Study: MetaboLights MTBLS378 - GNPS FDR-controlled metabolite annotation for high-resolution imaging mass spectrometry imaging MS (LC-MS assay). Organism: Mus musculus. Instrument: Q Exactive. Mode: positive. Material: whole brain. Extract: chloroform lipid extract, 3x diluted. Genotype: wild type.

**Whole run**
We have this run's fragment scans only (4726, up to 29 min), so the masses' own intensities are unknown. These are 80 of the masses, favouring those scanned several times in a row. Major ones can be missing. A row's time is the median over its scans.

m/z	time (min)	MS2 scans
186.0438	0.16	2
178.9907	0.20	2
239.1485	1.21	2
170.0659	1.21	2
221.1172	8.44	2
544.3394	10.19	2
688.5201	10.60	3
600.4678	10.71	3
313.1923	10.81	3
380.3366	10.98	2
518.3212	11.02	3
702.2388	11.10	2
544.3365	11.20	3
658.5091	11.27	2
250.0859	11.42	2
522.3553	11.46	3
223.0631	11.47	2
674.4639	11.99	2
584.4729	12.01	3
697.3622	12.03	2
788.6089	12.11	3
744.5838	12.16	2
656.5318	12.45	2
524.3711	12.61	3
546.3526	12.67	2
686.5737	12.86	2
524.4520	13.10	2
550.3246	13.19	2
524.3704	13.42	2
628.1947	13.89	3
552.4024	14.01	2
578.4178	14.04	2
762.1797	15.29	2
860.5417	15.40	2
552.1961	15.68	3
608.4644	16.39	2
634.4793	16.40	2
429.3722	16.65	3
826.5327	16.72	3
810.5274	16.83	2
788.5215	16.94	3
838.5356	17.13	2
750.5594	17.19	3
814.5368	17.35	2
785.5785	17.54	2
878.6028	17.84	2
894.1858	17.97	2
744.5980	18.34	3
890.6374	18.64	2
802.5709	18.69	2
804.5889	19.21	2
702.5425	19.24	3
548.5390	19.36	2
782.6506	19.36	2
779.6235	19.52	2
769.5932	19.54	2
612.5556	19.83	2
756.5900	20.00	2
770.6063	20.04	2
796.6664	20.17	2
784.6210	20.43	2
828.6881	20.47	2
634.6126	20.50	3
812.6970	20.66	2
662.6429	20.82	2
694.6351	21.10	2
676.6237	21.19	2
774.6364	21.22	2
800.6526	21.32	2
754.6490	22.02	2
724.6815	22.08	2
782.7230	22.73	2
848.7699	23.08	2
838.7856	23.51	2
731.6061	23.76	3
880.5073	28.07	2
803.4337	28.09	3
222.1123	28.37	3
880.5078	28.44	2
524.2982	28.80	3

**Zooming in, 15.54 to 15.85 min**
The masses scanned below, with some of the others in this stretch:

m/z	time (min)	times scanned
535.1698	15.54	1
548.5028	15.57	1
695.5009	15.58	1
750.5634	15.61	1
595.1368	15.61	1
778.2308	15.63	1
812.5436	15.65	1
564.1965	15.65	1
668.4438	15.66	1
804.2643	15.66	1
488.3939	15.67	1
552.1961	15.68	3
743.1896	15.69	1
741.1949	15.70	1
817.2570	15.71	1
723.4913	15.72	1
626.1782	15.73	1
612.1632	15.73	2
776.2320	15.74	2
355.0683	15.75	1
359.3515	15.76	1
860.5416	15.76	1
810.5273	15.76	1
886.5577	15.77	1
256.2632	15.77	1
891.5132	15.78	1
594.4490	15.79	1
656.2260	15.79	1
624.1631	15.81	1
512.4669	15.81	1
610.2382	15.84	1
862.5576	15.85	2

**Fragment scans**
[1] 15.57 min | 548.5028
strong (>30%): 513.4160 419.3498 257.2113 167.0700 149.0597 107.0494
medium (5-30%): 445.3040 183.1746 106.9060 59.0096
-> Likely Irganox 1076, CCCCCCCCCCCCCCCCCCOC(=O)CCc1cc(C(C)(C)C)c(O)c(C(C)(C)C)c1 or a close isomer (C35H62O3, [M+NH4]+). Class: Fatty Acyls.
Assigned peaks:
- 257.2113 = C15H29O3+
- 183.1746 = C12H23O+
- 167.0700 = C9H11O3+
- 149.0597 = C9H9O2+
- 107.0494 = C7H7O+
Ranked candidates for C35H62O3 [M+NH4]+:
- Irganox 1076, CCCCCCCCCCCCCCCCCCOC(=O)CCc1cc(C(C)(C)C)c(O)c(C(C)(C)C)c1 (0.27)
- octadecyl 3-(2,3-ditert-butyl-4-hydroxyphenyl)propanoate, CCCCCCCCCCCCCCCCCCOC(=O)CCc1ccc(O)c(C(C)(C)C)c1C(C)(C)C (0.06)
- octadecyl 3-(2,6-ditert-butyl-4-hydroxyphenyl)propanoate, CCCCCCCCCCCCCCCCCCOC(=O)CCc1c(C(C)(C)C)cc(O)cc1C(C)(C)C (0.03)
- none of these (0.64)

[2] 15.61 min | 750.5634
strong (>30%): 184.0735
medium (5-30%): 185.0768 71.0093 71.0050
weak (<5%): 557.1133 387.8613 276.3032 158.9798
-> Ion formula C40H81NO9P+; adduct and structure open.

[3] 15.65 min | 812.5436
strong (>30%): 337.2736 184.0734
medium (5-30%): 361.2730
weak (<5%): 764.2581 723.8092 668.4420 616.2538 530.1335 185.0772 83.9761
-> C44H79NO10P+; most likely C44H78NO10P as [M+H]+. No structure assigned. Class: Glycerophospholipids.
Assigned peaks:
- 361.2730 = C23H37O3+
- 337.2736 = C21H37O3+

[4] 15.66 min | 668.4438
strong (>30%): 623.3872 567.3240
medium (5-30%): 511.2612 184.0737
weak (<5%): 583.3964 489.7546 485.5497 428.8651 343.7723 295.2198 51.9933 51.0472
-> Losses from the precursor: C2H7N to 623.3872. Tentative formulas, best first: C40H63NO5P+, score 0.19. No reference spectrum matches.

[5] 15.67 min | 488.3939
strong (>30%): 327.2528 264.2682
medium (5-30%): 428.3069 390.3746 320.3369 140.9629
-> Ion formula C27H54NO6+; adduct and structure open.
Assigned peaks:
- 390.3746 = C26H48NO+
- 327.2528 = C19H35O4+
- 264.2682 = C18H34N+

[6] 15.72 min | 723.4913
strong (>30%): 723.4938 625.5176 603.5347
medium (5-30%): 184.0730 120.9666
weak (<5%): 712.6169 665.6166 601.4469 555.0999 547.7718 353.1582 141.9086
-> C39H73NaO8P+; most likely C39H73O8P as [M+Na]+. No structure assigned.
Assigned peaks:
- 723.4938 = precursor
- 625.5176 = C39H70NaO4+ (H3PO4 lost)
- 603.5347 = C37H72NaO4+

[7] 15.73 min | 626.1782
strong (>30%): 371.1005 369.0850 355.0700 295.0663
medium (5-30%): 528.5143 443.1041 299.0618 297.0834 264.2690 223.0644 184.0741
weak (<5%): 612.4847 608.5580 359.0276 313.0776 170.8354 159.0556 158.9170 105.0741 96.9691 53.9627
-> Reads as siloxane background ion. This scan alone may not settle the call.

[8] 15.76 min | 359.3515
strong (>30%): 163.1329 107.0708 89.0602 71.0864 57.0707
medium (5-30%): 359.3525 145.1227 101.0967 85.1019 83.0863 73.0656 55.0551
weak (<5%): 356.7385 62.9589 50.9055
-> C22H47O3+; most likely C22H46O3 as [M+H]+. No structure assigned. Class: Organooxygen compounds.
Assigned peaks:
- 359.3525 = precursor
- 163.1329 = C8H19O3+
- 145.1227 = C8H17O2+
- 107.0708 = C4H11O3+
- 101.0967 = C6H13O+
- 85.1019 = C6H13+
- 83.0863 = C6H11+
- 73.0656 = C4H9O+
- 71.0864 = C5H11+
- 57.0707 = C4H9+
- 55.0551 = C4H7+

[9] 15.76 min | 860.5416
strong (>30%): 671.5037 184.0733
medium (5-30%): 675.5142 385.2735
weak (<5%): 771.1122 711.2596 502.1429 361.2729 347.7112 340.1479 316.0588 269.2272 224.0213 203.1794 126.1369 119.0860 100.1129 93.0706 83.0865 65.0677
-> Level 3: PG 42:10 | C48H75O10P | [M+NH4]+.
Assigned peaks:
- 385.2735 = C25H37O3+

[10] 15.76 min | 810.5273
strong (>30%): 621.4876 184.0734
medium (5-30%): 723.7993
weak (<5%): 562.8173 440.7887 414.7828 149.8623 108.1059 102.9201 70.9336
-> Lipid: PG 38:7 (C44H73O10P, [M+NH4]+).

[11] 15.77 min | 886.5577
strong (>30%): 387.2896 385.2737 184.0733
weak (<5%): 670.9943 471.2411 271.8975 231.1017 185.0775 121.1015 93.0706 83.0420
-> Ion formula C50H81NO10P+; adduct and structure open. Class: Glycerophospholipids.
Assigned peaks:
- 387.2896 = C25H39O3+
- 385.2737 = C25H37O3+

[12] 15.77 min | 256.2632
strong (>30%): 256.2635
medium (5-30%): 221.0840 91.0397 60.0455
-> Best ion formula, uncertain: C16H34NO+.

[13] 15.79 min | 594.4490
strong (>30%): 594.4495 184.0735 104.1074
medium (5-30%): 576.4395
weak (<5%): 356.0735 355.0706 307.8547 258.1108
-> [M+H]+ of LPC 23:0, C31H64NO7P (rule-based lipid annotation). Branching and the place of the chain on the backbone are not determined.
Assigned peaks:
- 594.4495 = precursor
- 576.4395 = C31H63NO6P+ (H2O lost)
- 104.1074 = C5H14NO+

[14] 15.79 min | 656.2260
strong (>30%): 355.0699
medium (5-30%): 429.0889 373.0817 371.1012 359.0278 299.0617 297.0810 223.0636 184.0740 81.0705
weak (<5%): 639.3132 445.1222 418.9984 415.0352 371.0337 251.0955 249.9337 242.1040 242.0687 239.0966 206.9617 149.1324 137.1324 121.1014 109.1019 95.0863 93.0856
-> Reads as siloxane background ion.

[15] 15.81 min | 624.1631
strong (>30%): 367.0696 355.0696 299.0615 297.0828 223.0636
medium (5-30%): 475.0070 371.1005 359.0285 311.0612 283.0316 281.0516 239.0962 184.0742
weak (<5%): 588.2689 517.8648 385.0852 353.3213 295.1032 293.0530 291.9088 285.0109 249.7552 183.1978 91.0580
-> Reads as siloxane background ion.

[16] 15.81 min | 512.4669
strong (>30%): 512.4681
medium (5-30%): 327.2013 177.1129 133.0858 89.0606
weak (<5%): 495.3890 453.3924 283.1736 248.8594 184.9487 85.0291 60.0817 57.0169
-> Best ion formula, uncertain: C31H62NO4+.
Assigned peaks:
- 512.4681 = precursor
- 453.3924 = C28H53O4+ (C3H9N lost)
- 85.0291 = C4H5O2+
- 60.0817 = C3H10N+

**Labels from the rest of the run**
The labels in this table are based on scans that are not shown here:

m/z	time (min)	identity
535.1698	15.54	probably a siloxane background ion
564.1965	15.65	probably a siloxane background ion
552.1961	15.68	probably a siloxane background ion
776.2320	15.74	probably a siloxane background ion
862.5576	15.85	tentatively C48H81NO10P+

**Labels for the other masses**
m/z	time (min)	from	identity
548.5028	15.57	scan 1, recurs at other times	likely Irganox 1076 or an isomer, C35H62O3 [M+NH4]+, usually a lab contaminant (perhaps background, or a peak's tail)
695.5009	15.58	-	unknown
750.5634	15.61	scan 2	C40H81NO9P+
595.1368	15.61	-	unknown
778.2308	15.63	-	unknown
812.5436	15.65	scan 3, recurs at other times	probably C44H78NO10P [M+H]+ (perhaps background, or a peak's tail)
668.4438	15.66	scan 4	unknown
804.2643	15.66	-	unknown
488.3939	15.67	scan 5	C27H54NO6+
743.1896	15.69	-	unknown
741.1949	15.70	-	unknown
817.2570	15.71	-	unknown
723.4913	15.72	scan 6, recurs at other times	probably C39H73O8P [M+Na]+ (perhaps background, or a peak's tail)
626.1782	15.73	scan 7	probably a siloxane background ion
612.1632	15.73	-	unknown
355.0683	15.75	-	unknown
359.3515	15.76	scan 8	probably C22H46O3 [M+H]+
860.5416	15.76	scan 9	PG 42:10 or its isomer BMP, C48H75O10P [M+NH4]+
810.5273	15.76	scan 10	PG 38:7 or its isomer BMP, C44H73O10P [M+NH4]+
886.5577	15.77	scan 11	C50H81NO10P+
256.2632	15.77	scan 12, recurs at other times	tentatively C16H34NO+ (perhaps background, or a peak's tail)
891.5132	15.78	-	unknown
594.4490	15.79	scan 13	LPC 23:0, C31H64NO7P [M+H]+
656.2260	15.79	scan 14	probably a siloxane background ion
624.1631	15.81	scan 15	probably a siloxane background ion
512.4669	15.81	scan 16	tentatively C31H62NO4+
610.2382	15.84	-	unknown